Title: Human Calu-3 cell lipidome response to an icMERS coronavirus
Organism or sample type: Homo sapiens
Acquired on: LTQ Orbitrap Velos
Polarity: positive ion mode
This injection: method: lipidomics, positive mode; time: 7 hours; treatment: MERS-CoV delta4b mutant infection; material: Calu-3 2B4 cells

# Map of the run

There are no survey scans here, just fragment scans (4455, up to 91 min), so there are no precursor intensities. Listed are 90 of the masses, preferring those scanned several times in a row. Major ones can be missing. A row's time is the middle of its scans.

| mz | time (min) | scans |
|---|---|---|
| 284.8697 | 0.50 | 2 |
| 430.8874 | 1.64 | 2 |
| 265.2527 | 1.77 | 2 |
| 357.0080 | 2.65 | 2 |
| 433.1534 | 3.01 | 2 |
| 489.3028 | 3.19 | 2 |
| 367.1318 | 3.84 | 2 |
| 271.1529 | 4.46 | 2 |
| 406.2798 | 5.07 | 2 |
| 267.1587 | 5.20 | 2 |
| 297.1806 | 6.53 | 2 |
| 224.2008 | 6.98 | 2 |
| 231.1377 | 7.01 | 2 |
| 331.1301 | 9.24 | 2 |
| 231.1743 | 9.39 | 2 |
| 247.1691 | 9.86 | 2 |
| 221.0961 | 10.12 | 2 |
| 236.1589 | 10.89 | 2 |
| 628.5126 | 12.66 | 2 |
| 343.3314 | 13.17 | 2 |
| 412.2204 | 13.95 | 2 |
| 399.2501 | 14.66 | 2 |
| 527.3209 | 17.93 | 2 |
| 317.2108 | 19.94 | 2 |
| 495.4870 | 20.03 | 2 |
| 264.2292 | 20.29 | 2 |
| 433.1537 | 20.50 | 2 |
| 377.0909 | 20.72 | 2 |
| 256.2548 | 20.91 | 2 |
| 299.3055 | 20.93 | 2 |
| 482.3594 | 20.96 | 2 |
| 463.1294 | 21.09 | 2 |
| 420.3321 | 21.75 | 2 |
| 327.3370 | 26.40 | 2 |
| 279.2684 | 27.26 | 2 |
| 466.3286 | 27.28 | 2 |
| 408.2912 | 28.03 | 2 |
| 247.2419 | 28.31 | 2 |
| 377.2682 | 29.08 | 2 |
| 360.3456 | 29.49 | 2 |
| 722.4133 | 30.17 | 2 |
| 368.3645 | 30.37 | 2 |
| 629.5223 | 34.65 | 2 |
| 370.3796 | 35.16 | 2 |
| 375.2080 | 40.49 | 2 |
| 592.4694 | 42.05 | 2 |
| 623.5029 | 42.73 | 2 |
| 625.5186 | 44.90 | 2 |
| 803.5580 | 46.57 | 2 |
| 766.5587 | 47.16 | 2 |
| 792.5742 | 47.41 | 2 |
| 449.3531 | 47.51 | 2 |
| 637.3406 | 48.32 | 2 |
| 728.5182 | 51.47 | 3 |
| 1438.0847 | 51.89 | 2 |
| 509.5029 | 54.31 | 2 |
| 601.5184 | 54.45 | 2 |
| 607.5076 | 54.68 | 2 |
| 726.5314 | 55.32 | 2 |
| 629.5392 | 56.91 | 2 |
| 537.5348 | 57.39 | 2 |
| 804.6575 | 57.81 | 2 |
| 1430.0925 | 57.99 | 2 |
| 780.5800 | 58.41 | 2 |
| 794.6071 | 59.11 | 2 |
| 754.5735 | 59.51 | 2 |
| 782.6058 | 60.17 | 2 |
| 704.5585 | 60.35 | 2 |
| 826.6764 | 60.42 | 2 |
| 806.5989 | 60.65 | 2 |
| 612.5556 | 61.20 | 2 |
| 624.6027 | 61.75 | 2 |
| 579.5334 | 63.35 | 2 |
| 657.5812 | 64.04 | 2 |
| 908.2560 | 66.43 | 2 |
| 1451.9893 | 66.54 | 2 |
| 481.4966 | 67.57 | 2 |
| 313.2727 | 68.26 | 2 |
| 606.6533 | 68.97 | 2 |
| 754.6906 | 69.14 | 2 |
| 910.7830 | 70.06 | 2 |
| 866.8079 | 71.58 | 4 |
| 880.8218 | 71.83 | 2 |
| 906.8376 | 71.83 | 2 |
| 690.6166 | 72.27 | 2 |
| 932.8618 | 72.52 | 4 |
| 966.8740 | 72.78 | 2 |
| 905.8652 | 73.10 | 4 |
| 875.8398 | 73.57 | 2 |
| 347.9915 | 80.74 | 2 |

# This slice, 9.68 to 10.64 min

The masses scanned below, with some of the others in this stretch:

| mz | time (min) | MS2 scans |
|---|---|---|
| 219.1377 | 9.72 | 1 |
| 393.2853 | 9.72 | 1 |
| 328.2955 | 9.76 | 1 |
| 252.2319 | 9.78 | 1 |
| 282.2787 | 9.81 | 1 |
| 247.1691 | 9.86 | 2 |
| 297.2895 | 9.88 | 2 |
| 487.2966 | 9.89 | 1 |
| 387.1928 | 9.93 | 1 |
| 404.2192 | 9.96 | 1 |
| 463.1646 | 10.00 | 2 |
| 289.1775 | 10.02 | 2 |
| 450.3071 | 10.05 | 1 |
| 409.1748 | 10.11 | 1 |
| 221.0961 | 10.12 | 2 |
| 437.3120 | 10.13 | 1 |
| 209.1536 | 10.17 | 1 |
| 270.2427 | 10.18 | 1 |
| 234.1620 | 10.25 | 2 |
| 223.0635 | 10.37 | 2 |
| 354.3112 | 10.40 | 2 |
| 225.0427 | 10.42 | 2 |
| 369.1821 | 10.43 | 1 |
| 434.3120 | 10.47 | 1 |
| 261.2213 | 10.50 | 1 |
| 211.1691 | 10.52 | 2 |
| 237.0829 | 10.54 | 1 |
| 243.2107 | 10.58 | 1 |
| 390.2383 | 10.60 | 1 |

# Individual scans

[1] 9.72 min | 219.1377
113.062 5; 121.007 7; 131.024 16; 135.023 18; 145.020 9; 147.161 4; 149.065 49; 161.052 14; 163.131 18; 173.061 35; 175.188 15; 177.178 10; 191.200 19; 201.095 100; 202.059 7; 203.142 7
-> The ion is C14H19O2+. This scan alone may not settle the call. Some main peaks are unassigned, so the spectrum may be mixed.

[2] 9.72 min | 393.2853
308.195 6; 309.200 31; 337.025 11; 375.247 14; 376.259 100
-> Tentative composition C21H37N4O3+.
Peak assignments: 376.259 = C21H34N3O3+ (loss of NH3)
Possible structures for C21H33N3O3 [M+NH4]+ (probability): CC(C)(C)C(=O)Nc1cc(NC(=O)C(C)(C)C)cc(NC(=O)C(C)(C)C)c1: 35%; N-[3,5-bis(3-methylbutanoylamino)phenyl]-3-methylbutanamide, CC(C)CC(=O)Nc1cc(NC(=O)CC(C)C)cc(NC(=O)CC(C)C)c1: 18%; something else: 47%

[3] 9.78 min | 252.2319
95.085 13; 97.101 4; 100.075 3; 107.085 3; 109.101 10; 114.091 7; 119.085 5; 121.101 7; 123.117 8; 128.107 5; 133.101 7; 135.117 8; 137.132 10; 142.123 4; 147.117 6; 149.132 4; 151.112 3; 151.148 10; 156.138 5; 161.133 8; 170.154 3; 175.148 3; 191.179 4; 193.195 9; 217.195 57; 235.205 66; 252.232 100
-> Ion C16H30NO+, likely [M+H]+ of C16H29NO; structure open.
Peak assignments: 252.232 = precursor; 235.205 = C16H27O+ (loss of NH3); 217.195 = C16H25+ (loss of H2O + NH3); 193.195 = C14H25+ (loss of C2H5NO); 191.179 = C14H23+ (loss of C2H7NO); 175.148 = C13H19+; 170.154 = C10H20NO+ (loss of C6H10); 156.138 = C9H18NO+ (loss of C7H12); 151.148 = C11H19+ (loss of C5H11NO); 151.112 = C10H15O+ (loss of C6H15N); 149.132 = C11H17+ (loss of C5H13NO); 142.123 = C8H16NO+ (loss of C8H14); 137.132 = C10H17+ (loss of C6H13NO); 135.117 = C10H15+ (loss of C6H15NO); 133.101 = C10H13+; 128.107 = C7H14NO+ (loss of C9H16); 123.117 = C9H15+ (loss of C7H15NO); 121.101 = C9H13+ (loss of C7H17NO); 119.085 = C9H11+; 114.091 = C6H12NO+ (loss of C10H18); 109.101 = C8H13+ (loss of C8H17NO); 107.085 = C8H11+ (loss of C8H19NO); 100.075 = C5H10NO+ (loss of C11H20); 97.101 = C7H13+ (loss of C9H17NO); 95.085 = C7H11+ (loss of C9H19NO)

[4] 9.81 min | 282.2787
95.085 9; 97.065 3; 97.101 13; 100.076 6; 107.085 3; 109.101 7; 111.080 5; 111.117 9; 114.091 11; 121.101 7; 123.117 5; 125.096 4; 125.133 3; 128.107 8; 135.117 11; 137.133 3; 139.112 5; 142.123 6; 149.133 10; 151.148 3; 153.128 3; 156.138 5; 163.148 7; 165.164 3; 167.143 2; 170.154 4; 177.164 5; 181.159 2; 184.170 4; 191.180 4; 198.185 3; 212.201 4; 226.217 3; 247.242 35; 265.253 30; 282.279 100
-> A weak lead: FA 18:1 amide, C18H35NO, [M+H]+.
Peak assignments: 282.279 = precursor; 265.253 = C18H33O+ (loss of NH3); 247.242 = C18H31+ (loss of H2O + NH3); 226.217 = C14H28NO+ (loss of C4H8); 212.201 = C13H26NO+ (loss of C5H10); 198.185 = C12H24NO+ (loss of C6H12); 184.170 = C11H22NO+ (loss of C7H14); 181.159 = C12H21O+ (loss of C6H15N); 170.154 = C10H20NO+ (loss of C8H16); 167.143 = C11H19O+ (loss of C7H17N); 165.164 = C12H21+ (loss of C6H15NO); 156.138 = C9H18NO+ (loss of C9H18); 153.128 = C10H17O+ (loss of C8H19N); 151.148 = C11H19+ (loss of C7H17NO); 149.133 = C11H17+; 142.123 = C8H16NO+ (loss of C10H20); 139.112 = C9H15O+ (loss of C9H21N); 137.133 = C10H17+ (loss of C8H19NO); 135.117 = C10H15+; 128.107 = C7H14NO+ (loss of C11H22); 125.133 = C9H17+ (loss of C9H19NO); 125.096 = C8H13O+ (loss of C10H23N); 123.117 = C9H15+ (loss of C9H21NO); 121.101 = C9H13+; 114.091 = C6H12NO+ (loss of C12H24); 111.117 = C8H15+ (loss of C10H21NO); 111.080 = C7H11O+ (loss of C11H25N); 109.101 = C8H13+ (loss of C10H23NO); 107.085 = C8H11+; 100.076 = C5H10NO+ (loss of C13H26); 97.101 = C7H13+ (loss of C11H23NO); 97.065 = C6H9O+ (loss of C12H27N); 95.085 = C7H11+ (loss of C11H25NO)

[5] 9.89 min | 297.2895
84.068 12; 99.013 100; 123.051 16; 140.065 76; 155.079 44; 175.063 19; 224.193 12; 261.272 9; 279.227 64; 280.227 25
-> The ion is C18H37N2O+. This scan alone may not settle the call. Some main peaks are unassigned, so the spectrum may be mixed.

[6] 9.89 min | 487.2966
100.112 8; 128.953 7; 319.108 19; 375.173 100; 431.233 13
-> Tentatively CC(C)(C)c1cc2c(c(C(C)(C)C)c1)OP(=O)(O)Oc1c(cc(C(C)(C)C)cc1C(C)(C)C)C2 (C29H43O4P, [M+H]+). Likely class: Organic phosphoric acids and derivatives.
Peak assignments: 431.233 = C25H36O4P+ (loss of C4H8); 375.173 = C21H28O4P+ (loss of C8H16); 319.108 = C17H20O4P+ (loss of C12H24)
Possible structures for C29H43O4P [M+H]+ (probability): CC(C)(C)c1cc2c(c(C(C)(C)C)c1)OP(=O)(O)Oc1c(cc(C(C)(C)C)cc1C(C)(C)C)C2: 51%; CC(C)(C)c1ccc2c(C(C)(C)C)c1Cc1c(C(C)(C)C)ccc(c1C(C)(C)C)OP(=O)(O)O2: 4%; COP1(=O)Oc2c(cc(C(C)(C)C)cc2C(C)(C)C)-c2cc(C(C)(C)C)cc(C(C)(C)C)c2O1: 4%; CC(C)(C)c1cc2c(c(C(C)(C)C)c1)Cc1c(cc(C(C)(C)C)cc1C(C)(C)C)OP(=O)(O)O2: 4%; something else: 37%

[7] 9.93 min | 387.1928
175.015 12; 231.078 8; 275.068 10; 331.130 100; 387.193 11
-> Neutral losses: C4H8 to 331.130. Formula candidates: C19H32O6P+, score 0.50. If right, neutral C19H31O6P, [M+H]+. If C19H32O6P+: peaks explained: 331.130 C15H24O6P+, 275.068 C11H16O6P+, 231.078 C10H16O4P+, 175.015 C6H8O4P+. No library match.

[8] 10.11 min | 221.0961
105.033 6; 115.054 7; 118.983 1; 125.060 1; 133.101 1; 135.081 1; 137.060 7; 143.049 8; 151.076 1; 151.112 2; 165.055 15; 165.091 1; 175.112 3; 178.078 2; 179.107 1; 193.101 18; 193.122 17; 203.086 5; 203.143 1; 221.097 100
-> Ion C16H13O+, likely [M+H]+ of C16H12O; structure open. This scan alone may not settle the call.
Peak assignments: 221.097 = precursor; 203.086 = C16H11+ (loss of H2O); 193.101 = C15H13+ (loss of CO); 143.049 = C10H7O+ (loss of C6H6); 115.054 = C9H7+ (loss of C7H6O); 105.033 = C7H5O+ (loss of C9H8)
Possible structures for C16H12O [M+H]+ (probability): 2,5-diphenylfuran, c1ccc(-c2ccc(-c3ccccc3)o2)cc1: 42%; something else: 58%

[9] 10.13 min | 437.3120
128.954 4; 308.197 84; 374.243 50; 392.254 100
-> Tentative composition C23H41N4O4+.
Peak assignments: 392.254 = C21H34N3O4+ (loss of C2H7N); 374.243 = C21H32N3O3+; 308.197 = C16H26N3O3+ (loss of C7H15NO)

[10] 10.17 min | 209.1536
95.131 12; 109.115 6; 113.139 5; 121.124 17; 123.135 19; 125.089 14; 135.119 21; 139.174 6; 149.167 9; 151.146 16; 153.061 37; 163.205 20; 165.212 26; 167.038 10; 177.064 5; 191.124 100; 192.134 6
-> Tentative composition C13H21O2+. This scan alone may not settle the call. Some main peaks are unassigned, so the spectrum may be mixed.

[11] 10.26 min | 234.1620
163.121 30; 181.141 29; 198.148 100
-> Tentative composition C12H25ClNO+. This scan alone may not settle the call. Some main peaks are unassigned, so the spectrum may be mixed.

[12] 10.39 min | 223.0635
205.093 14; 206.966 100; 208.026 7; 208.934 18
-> Likely siloxane background ion. This scan alone may not settle the call.

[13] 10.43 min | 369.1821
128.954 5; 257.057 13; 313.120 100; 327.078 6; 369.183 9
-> Neutral losses: C4H8 to 313.120. Formula candidates: C19H30O5P+, score 0.35. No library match.

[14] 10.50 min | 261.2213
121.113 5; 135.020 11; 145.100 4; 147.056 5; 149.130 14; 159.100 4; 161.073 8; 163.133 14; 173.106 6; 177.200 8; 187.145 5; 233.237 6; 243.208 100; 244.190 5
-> Tentative composition C18H29O+. This scan alone may not settle the call.

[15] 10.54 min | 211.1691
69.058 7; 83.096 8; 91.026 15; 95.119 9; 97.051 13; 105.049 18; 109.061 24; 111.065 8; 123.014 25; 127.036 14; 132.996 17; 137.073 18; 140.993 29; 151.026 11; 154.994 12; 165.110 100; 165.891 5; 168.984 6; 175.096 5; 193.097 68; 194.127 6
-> The ion is C13H23O2+. This scan alone may not settle the call. Some main peaks are unassigned, so the spectrum may be mixed.

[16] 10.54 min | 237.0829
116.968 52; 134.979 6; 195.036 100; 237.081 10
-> Likely inorganic or metal-containing ion.

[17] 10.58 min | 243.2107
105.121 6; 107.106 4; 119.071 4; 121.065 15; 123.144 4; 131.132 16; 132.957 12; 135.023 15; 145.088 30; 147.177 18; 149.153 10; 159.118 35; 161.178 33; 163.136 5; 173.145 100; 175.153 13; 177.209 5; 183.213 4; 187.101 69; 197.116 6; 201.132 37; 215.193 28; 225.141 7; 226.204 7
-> The ion is C18H27+. This scan alone may not settle the call. Some main peaks are unassigned, so the spectrum may be mixed.

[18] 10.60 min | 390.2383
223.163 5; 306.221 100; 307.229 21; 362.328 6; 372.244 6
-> The ion is C21H32N3O4+. This scan alone may not settle the call.

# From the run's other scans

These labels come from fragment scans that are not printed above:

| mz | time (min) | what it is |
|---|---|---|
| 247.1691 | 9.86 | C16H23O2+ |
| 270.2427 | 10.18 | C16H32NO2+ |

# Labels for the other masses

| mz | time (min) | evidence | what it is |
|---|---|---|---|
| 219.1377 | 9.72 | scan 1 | probably C14H19O2+ (the spectrum may be mixed) |
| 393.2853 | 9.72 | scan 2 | tentatively C21H37N4O3+ |
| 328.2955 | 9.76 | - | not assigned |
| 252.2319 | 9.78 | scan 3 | probably C16H29NO [M+H]+ |
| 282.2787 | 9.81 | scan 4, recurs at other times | tentatively FA 18:1 amide, C18H35NO [M+H]+, usually a lab contaminant (perhaps background, or a peak's tail) |
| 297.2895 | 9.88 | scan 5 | probably C18H37N2O+ (the spectrum may be mixed) |
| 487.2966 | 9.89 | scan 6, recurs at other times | tentatively CC(C)(C)c1cc2c(c(C(C)(C)C)c1)OP(=O)(O)Oc1c(cc(C(C)(C)C)cc1C(C)(C)C)C2, C29H43O4P [M+H]+, usually a lab contaminant (perhaps background, or a peak's tail) |
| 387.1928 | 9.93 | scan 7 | not assigned |
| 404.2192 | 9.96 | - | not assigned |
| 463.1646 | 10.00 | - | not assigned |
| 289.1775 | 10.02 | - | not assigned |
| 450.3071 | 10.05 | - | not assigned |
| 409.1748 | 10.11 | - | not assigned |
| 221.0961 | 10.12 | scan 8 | probably C16H12O [M+H]+ |
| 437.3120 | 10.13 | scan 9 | tentatively C23H41N4O4+ |
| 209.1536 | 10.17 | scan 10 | tentatively C13H21O2+ (the spectrum may be mixed) |
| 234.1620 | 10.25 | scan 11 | tentatively C12H25ClNO+ (the spectrum may be mixed) |
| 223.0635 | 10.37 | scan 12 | probably a siloxane background ion |
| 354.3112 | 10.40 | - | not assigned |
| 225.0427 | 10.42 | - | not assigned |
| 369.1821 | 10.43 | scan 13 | not assigned |
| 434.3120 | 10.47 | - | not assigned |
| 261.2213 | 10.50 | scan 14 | tentatively C18H29O+ |
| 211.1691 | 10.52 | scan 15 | probably C13H23O2+ (the spectrum may be mixed) |
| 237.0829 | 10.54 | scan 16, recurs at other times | probably an inorganic or metal-containing ion (perhaps background, or a peak's tail) |
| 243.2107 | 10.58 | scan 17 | probably C18H27+ (the spectrum may be mixed) |
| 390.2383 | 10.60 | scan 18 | probably C21H32N3O4+ |